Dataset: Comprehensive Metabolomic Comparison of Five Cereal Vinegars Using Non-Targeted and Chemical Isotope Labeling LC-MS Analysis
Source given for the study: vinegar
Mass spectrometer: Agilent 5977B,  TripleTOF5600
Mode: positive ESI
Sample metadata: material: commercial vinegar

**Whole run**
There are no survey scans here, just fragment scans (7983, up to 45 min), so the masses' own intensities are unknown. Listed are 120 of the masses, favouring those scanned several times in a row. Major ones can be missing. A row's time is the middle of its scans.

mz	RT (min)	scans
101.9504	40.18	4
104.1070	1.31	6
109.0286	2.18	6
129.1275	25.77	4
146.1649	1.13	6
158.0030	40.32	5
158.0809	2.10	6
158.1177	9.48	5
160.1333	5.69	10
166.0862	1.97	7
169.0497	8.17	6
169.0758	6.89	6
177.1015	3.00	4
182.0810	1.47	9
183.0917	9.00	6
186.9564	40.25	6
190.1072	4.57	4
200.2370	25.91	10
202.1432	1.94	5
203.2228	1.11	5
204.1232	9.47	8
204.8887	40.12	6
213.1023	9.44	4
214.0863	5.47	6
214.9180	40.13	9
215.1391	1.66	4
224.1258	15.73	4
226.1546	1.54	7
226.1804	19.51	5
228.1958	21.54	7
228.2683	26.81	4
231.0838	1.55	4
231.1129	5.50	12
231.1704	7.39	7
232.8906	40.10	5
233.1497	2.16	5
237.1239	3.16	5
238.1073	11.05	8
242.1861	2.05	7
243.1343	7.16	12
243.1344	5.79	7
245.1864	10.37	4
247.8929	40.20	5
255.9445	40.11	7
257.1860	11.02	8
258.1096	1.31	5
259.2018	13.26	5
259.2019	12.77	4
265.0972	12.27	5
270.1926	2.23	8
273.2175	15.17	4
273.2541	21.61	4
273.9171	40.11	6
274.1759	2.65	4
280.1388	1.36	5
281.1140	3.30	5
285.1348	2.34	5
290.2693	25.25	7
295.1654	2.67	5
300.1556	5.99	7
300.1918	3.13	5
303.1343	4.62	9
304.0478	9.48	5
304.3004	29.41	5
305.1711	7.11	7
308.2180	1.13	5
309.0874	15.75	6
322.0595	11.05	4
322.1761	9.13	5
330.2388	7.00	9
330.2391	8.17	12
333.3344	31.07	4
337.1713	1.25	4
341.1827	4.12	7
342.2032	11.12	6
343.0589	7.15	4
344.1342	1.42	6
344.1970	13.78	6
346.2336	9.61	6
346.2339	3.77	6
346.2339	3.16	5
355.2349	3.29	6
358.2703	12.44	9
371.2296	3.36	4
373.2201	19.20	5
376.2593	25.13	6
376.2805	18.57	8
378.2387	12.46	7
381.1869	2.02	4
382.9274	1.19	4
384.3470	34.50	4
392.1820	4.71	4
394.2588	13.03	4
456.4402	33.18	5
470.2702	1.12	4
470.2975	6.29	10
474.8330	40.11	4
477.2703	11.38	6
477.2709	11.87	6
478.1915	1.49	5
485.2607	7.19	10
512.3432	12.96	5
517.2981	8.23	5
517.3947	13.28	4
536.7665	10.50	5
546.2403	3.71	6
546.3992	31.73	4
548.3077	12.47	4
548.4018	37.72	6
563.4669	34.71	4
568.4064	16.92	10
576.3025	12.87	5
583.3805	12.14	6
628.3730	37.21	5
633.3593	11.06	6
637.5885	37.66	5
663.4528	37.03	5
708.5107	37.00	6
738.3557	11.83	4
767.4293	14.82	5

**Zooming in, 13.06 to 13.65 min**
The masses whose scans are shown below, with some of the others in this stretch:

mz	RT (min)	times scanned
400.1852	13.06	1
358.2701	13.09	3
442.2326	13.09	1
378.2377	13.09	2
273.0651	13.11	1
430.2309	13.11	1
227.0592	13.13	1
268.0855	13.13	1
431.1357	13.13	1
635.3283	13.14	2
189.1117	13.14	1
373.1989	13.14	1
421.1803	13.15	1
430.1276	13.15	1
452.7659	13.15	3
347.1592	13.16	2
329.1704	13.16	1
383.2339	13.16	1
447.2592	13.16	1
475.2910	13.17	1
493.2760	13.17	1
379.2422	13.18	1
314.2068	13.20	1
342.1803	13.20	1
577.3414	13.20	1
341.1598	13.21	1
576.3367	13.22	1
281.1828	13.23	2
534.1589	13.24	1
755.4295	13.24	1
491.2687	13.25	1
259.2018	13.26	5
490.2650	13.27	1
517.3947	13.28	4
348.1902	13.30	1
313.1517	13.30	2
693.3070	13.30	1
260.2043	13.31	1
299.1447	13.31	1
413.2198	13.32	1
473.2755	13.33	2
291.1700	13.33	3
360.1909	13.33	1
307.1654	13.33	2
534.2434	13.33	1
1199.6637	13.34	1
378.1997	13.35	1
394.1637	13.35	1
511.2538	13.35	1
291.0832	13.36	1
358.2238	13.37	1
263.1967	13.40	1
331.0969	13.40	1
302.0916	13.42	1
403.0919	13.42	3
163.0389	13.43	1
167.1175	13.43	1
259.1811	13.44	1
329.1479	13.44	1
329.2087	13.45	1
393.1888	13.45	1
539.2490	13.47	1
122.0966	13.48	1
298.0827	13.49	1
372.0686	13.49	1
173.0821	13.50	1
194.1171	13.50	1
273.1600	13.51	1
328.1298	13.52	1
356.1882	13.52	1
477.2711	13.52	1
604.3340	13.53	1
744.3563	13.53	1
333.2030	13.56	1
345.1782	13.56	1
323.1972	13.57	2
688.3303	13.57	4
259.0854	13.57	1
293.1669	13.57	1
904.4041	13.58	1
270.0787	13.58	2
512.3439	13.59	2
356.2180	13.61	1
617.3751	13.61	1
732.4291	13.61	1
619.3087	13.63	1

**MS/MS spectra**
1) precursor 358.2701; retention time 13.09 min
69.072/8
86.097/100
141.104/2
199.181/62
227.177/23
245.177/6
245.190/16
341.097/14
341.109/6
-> C18H36N3O4+; most likely C18H35N3O4 as [M+H]+. No structure assigned.
Chance of each structure for C18H35N3O4 [M+H]+: 15% Leu-leu-leu, CC(C)CC(N)C(=O)NC(CC(C)C)C(=O)NC(CC(C)C)C(=O)O; 4% Ile-Ile-Ile, CCC(C)C(N)C(=O)NC(C(=O)NC(C(=O)O)C(C)CC)C(C)CC; 81% not listed
Annotated peaks: 86.097 = C5H12N+; 199.181 = C11H23N2O+ (C7H13NO3 lost); 227.177 = C12H23N2O2+ (C6H13NO2 lost); 245.177 = C13H25O4+ (C5H11N3 lost); 245.190 = C17H25O+

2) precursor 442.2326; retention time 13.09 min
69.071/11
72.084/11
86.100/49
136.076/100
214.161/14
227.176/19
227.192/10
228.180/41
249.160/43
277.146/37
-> Tentative composition C24H32N3O5+.
Chance of each structure for C24H31N3O5 [M+H]+: 27% Tyr-Leu-Phe, CC(C)CC(NC(=O)C(N)Cc1ccc(O)cc1)C(=O)NC(Cc1ccccc1)C(=O)O; 20% Tyr-Ile-Phe, CCC(C)C(NC(=O)C(N)Cc1ccc(O)cc1)C(=O)NC(Cc1ccccc1)C(=O)O; 11% Leu-Tyr-Phe, CC(C)CC(N)C(=O)NC(Cc1ccc(O)cc1)C(=O)NC(Cc1ccccc1)C(=O)O; 6% Ile-Tyr-Phe, CCC(C)C(N)C(=O)NC(Cc1ccc(O)cc1)C(=O)NC(Cc1ccccc1)C(=O)O; 36% not listed
Annotated peaks: 69.071 = C5H9+; 136.076 = C8H10NO+; 214.161 = C15H20N+; 227.176 = C12H23N2O2+; 249.160 = C14H21N2O2+ (C10H11NO3 lost); 277.146 = C19H19NO+•

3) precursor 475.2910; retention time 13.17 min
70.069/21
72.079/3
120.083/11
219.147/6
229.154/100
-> The ion is C25H39N4O5+. Likely class: Polypeptides.
Annotated peaks: 229.154 = C11H21N2O3+

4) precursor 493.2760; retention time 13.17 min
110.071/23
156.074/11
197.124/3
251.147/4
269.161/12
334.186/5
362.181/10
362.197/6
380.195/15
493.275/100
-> Tentative composition C23H37N6O6+.
Annotated peaks: 110.071 = C5H8N3+; 197.124 = C5H17N4O4+; 251.147 = C7H19N6O4+; 269.161 = C12H21N4O3+; 334.186 = C16H24N5O3+ (C7H13NO3 lost); 362.181 = C17H24N5O4+ (C6H13NO2 lost); 380.195 = C17H26N5O5+ (C6H11NO lost); 493.275 = precursor

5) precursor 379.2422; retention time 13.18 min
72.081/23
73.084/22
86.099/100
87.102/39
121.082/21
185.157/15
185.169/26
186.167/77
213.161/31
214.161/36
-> Tentative composition C20H32N3O4+. What was isolated is the M+1 isotope of that ion.

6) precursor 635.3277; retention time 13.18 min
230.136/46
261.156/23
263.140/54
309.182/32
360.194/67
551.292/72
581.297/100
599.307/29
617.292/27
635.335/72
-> Precursor loses 2 H2O to 599.307, 3 H2O to 581.297.

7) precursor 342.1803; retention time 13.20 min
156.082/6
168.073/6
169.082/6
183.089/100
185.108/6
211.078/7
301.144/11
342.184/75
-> Tentative composition C19H24N3O3+.
Chance of each structure for C19H23N3O3 [M+H]+: 20% CC(c1ccc(-c2ccncn2)cc1)N1CCC(CCCO)OC1=O; 5% CC(c1ccc(-c2cccnn2)cc1)N1CCC(CCCO)OC1=O; 75% not listed
Annotated peaks: 156.082 = C11H10N+ (C8H14N2O3 lost); 183.089 = C9H13NO3+•; 185.108 = C12H13N2+ (C7H11NO3 lost); 301.144 = C16H19N3O3+•; 342.184 = precursor

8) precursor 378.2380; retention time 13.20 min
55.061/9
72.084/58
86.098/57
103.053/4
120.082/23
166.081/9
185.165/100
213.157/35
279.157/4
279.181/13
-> C20H32N3O4+; most likely C20H31N3O4 as [M+H]+. No structure assigned. Likely class: Polypeptides. This scan alone may not settle the call.
Chance of each structure for C20H31N3O4 [M+H]+: 17% Val-Leu-Phe, CC(C)CC(NC(=O)C(N)C(C)C)C(=O)NC(Cc1ccccc1)C(=O)O; 7% Val-Ile-Phe, CCC(C)C(NC(=O)C(N)C(C)C)C(=O)NC(Cc1ccccc1)C(=O)O; 76% not listed
Annotated peaks: 86.098 = C5H12N+; 120.082 = C8H10N+; 185.165 = C10H21N2O+ (C10H11NO3 lost)

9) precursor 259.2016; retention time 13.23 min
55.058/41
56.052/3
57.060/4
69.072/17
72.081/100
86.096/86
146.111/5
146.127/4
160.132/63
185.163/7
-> The ion is C13H27N2O3+. Possibly formed in the source.
Annotated peaks: 72.081 = C4H10N+ (C9H17NO3 lost); 86.096 = C5H12N+ (C8H15NO3 lost)

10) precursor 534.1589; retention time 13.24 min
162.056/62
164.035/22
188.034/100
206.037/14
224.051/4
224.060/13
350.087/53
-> Tentative composition C25H28NO12+.
Annotated peaks: 162.056 = C9H8NO2+; 164.035 = C8H6NO3+; 188.034 = C10H6NO3+; 350.087 = C16H16NO8+ (C9H12O4 lost)

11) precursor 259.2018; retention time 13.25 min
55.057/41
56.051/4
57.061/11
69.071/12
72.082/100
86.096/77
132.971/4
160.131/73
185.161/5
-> The ion is C13H27N2O3+. Possibly formed in the source. Some main peaks are unassigned, so the spectrum may be mixed.

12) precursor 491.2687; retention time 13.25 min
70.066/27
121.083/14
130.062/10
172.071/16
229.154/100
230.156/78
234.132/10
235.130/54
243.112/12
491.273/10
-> C24H36N5O6+; most likely C24H35N5O6 as [M+H]+. No structure assigned. What was isolated is the M+1 isotope of that ion.

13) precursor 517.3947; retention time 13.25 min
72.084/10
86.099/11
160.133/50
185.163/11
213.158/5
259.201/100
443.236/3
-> The ion is C26H53N4O6+. Likely class: Carboxylic acids and derivatives.
Annotated peaks: 160.133 = C8H18NO2+; 259.201 = C13H27N2O3+

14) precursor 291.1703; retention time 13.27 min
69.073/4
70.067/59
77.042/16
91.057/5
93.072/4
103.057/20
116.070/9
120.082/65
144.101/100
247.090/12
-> Low-mass fragments fit 120.082 C8H10N+, 116.070 C5H10NO2+.

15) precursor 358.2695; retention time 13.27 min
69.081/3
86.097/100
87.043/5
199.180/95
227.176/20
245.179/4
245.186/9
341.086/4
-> C18H36N3O4+; most likely C18H35N3O4 as [M+H]+. No structure assigned.
Chance of each structure for C18H35N3O4 [M+H]+: 15% Leu-leu-leu, CC(C)CC(N)C(=O)NC(CC(C)C)C(=O)NC(CC(C)C)C(=O)O; 4% Ile-Ile-Ile, CCC(C)C(N)C(=O)NC(C(=O)NC(C(=O)O)C(C)CC)C(C)CC; 81% not listed
Annotated peaks: 86.097 = C5H12N+; 199.180 = C11H23N2O+ (C7H13NO3 lost); 227.176 = C12H23N2O2+ (C6H13NO2 lost); 245.186 = C12H25N2O3+ (C6H11NO lost)

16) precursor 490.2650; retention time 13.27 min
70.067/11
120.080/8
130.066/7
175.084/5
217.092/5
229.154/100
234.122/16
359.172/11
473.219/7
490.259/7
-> C24H36N5O6+; most likely C24H35N5O6 as [M+H]+. No structure assigned.
Chance of each structure for C24H35N5O6 [M+H]+: 6% CCC(C)C(NC(=O)C1CCCN1C(=O)C(Cc1ccccc1)NC(=O)C(N)CC(N)=O)C(=O)O (in silico); 4% CC(C)CC(NC(=O)C1CCCN1C(=O)C(Cc1ccccc1)NC(=O)C(N)CC(N)=O)C(=O)O (in silico); 90% not listed
Annotated peaks: 120.080 = C8H10N+; 130.066 = C9H8N+; 175.084 = C5H11N4O3+; 359.172 = C18H23N4O4+ (C6H13NO2 lost)

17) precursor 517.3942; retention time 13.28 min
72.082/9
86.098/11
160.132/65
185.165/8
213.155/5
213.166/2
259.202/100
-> The ion is C26H53N4O6+. Likely class: Carboxylic acids and derivatives.
Annotated peaks: 86.098 = C5H12N+; 185.165 = C10H21N2O+; 259.202 = C13H27N2O3+

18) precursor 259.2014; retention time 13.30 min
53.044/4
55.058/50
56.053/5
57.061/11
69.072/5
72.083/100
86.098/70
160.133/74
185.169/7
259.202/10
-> The ion is C13H27N2O3+. Possibly formed in the source. Some main peaks are unassigned, so the spectrum may be mixed.

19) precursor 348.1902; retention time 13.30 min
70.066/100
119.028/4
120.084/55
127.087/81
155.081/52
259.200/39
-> C18H26N3O4+; most likely C18H25N3O4 as [M+H]+. No structure assigned.
Chance of each structure for C18H25N3O4 [M+H]+: 14% CCOC(=O)C(Cc1ccccc1)NC(=O)CNC(=O)C1CCCN1 (in silico); 86% not listed
Annotated peaks: 70.066 = C4H8N+; 127.087 = C6H11N2O+; 155.081 = C7H11N2O2+ (C11H15NO2 lost)

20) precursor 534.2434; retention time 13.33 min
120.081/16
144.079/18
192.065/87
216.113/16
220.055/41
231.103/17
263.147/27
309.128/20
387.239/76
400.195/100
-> Low-mass fragments fit 120.081 C8H10N+.

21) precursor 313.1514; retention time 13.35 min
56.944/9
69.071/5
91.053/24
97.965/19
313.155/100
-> Tentative composition C16H22N2NaO3+.

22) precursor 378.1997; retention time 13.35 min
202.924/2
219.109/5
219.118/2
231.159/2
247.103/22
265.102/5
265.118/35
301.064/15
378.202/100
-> The ion is C17H29N3NaO5+. This scan alone may not settle the call.

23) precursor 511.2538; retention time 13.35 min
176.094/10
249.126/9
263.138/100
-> Tentative composition C27H35N4O6+.

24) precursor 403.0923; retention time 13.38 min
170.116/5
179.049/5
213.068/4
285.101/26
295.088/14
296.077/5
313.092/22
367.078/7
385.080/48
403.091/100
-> Tentative composition C22H15N2O6+.
Chance of each structure for C22H14N2O6 [M+H]+: 46% 2-(3-carboxyanilino)-5-(1,3-dioxoisoindol-4-yl)benzoic acid, O=C(O)c1cccc(Nc2ccc(-c3cccc4c3C(=O)NC4=O)cc2C(=O)O)c1; 54% not listed
Annotated peaks: 179.049 = C13H7O+; 213.068 = C12H9N2O2+ (C10H6O4 lost); 295.088 = C20H11N2O+ (C2H4O5 lost); 385.080 = C22H13N2O5+ (H2O lost); 403.091 = precursor

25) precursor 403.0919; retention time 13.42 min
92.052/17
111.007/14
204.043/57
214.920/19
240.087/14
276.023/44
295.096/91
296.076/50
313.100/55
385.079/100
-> Formula candidates: C20H14F3N2O4+, score 0.61. Assuming C20H14F3N2O4+: peaks explained: 385.079 C20H12F3N2O3+, 111.007 C5H3O3+, 92.052 C3H7FNO+.

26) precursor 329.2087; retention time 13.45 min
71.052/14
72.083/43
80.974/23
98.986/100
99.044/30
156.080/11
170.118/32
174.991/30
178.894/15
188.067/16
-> C16H29N2O5+; most likely C16H28N2O5 as [M+H]+. No structure assigned. Some main peaks are unassigned, so the spectrum may be mixed.

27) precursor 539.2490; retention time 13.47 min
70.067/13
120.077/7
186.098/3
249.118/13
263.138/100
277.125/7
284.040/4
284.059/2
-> The ion is C28H35N4O7+.
Annotated peaks: 120.077 = C3H10N3O2+; 263.138 = C14H19N2O3+; 277.125 = C19H17O2+

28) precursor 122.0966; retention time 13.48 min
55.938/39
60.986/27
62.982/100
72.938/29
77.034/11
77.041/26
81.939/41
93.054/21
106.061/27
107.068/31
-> Tentative composition C8H12N+. The call may need more than this one scan. Some main peaks are unassigned, so the spectrum may be mixed.

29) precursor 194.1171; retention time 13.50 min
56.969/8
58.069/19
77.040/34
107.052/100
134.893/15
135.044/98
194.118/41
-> Tentative composition C11H16NO2+. The call may need more than this one scan. Some main peaks are unassigned, so the spectrum may be mixed.

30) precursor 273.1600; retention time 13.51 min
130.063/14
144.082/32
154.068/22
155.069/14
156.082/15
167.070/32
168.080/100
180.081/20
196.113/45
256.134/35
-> The ion is C16H21N2O2+.
Annotated peaks: 144.082 = C10H10N+ (C6H11NO2 lost); 156.082 = C11H10N+ (C5H11NO2 lost); 168.080 = C12H10N+ (C4H11NO2 lost); 180.081 = C13H10N+; 196.113 = C14H14N+ (C2H7NO2 lost); 256.134 = C16H18NO2+ (NH3 lost)

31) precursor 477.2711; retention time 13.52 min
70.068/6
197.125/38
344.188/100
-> Tentative composition C24H37N4O6+. This scan alone may not settle the call.
Annotated peaks: 197.125 = C5H17N4O4+; 344.188 = C20H26NO4+ (C4H11N3O2 lost)

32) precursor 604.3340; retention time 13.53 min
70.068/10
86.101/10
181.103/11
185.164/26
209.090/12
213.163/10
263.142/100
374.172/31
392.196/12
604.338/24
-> C30H46N5O8+; most likely C30H45N5O8 as [M+H]+. No structure assigned.
Annotated peaks: 185.164 = C10H21N2O+; 213.163 = C16H21+; 374.172 = C19H24N3O5+; 392.196 = C18H26N5O5+; 604.338 = precursor

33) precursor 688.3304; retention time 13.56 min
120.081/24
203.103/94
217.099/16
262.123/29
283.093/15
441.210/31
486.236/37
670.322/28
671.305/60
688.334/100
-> Tentative composition C32H46N7O10+.
Annotated peaks: 120.081 = C8H10N+; 217.099 = C12H13N2O2+; 262.123 = C18H16NO+; 670.322 = C32H44N7O9+ (H2O lost); 671.305 = C32H43N6O10+ (NH3 lost); 688.334 = precursor

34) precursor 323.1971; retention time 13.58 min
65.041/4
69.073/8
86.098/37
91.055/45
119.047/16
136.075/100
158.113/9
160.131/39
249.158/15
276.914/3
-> Low-mass fragments fit 91.055 C7H7+, 86.098 C5H12N+.

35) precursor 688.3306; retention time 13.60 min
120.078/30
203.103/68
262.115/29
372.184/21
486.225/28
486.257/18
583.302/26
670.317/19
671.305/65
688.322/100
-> Precursor loses NH3 to 671.305.

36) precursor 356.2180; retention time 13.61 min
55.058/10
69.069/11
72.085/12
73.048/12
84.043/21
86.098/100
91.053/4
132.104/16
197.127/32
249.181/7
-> Tentative composition C17H30N3O5+. This scan alone may not settle the call.
Annotated peaks: 69.069 = C5H9+; 86.098 = C5H12N+; 249.181 = C11H25N2O4+ (C6H5NO lost)

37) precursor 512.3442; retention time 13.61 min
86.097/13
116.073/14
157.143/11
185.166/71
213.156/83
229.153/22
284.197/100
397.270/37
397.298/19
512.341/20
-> Tentative composition C25H46N5O6+.
Chance of each structure for C25H45N5O6 [M+H]+: 7% CCC(C)C(NC(=O)C(C)NC(=O)C(NC(=O)C(N)CC(C)C)C(C)C)C(=O)N1CCCC1C(=O)O (in silico); 5% CCC(C)C(NC(=O)C(CC(C)C)NC(=O)C(N)C(C)C)C(=O)NC(C)C(=O)N1CCCC1C(=O)O; 4% CCC(C)C(N)C(=O)NC(C(=O)NC(C)C(=O)N1CCCC1C(=O)NC(C(=O)O)C(C)CC)C(C)C (in silico); 4% CC(C)CC(N)C(=O)NC(C(=O)NC(C)C(=O)N1CCCC1C(=O)NC(CC(C)C)C(=O)O)C(C)C (in silico); 80% not listed
Annotated peaks: 86.097 = C5H12N+; 185.166 = C10H21N2O+; 284.197 = C14H26N3O3+; 397.270 = C21H37N2O5+ (C4H9N3O lost); 512.341 = precursor

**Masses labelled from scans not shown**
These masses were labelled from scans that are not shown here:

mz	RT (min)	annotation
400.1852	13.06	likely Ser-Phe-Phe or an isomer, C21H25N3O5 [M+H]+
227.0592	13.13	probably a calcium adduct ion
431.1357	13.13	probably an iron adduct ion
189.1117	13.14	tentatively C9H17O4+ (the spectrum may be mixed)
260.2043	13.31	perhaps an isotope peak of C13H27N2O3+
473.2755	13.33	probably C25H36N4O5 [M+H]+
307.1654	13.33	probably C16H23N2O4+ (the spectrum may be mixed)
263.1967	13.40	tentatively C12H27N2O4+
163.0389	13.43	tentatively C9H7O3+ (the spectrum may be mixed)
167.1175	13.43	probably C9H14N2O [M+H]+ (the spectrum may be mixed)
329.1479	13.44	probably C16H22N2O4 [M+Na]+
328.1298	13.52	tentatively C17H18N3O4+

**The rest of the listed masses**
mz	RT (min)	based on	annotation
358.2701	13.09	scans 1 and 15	probably C18H35N3O4 [M+H]+
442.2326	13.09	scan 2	tentatively C24H32N3O5+
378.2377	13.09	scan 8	probably C20H31N3O4 [M+H]+
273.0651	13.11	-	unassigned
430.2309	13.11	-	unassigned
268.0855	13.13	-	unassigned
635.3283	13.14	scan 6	unassigned
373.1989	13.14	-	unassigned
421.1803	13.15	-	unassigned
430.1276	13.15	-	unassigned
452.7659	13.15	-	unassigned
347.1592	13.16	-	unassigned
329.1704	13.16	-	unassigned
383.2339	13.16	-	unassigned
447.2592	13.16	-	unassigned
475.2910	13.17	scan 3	C25H39N4O5+
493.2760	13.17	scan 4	tentatively C23H37N6O6+
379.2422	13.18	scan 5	perhaps an isotope peak of C20H32N3O4+
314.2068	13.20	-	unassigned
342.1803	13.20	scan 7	tentatively C19H24N3O3+
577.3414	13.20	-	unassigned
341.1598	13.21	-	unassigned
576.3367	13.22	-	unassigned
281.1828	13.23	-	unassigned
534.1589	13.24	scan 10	tentatively C25H28NO12+
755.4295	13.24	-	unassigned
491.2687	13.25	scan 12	perhaps an isotope peak of C24H36N5O6+
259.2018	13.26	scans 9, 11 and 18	probably C13H27N2O3+
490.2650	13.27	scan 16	probably C24H35N5O6 [M+H]+
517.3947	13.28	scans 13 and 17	C26H53N4O6+
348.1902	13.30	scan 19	probably C18H25N3O4 [M+H]+
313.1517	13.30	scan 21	tentatively C16H22N2NaO3+
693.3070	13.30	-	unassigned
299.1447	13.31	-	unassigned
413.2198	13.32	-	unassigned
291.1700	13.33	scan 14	unassigned
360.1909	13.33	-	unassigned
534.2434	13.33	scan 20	unassigned
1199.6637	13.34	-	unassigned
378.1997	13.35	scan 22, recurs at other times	probably C17H29N3NaO5+ (perhaps background, or a peak's tail)
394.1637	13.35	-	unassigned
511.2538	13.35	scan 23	tentatively C27H35N4O6+
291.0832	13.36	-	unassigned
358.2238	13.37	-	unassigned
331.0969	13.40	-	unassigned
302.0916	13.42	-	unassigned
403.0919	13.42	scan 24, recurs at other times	tentatively C22H15N2O6+ (perhaps background, or a peak's tail)
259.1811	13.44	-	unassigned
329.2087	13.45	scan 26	probably C16H28N2O5 [M+H]+ (the spectrum may be mixed)
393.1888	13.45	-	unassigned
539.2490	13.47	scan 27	C28H35N4O7+
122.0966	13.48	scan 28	tentatively C8H12N+ (the spectrum may be mixed)
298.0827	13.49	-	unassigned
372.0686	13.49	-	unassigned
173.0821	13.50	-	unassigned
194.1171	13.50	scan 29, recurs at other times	tentatively C11H16NO2+ (the spectrum may be mixed) (perhaps background, or a peak's tail)
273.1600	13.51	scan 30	C16H21N2O2+
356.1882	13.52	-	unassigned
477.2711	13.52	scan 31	tentatively C24H37N4O6+
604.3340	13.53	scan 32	probably C30H45N5O8 [M+H]+
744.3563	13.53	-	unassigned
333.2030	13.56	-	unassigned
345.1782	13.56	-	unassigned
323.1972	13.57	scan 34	unassigned
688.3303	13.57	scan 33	tentatively C32H46N7O10+
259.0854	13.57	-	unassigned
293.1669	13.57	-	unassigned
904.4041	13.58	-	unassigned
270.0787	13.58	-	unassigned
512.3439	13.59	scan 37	tentatively C25H46N5O6+
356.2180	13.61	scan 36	tentatively C17H30N3O5+
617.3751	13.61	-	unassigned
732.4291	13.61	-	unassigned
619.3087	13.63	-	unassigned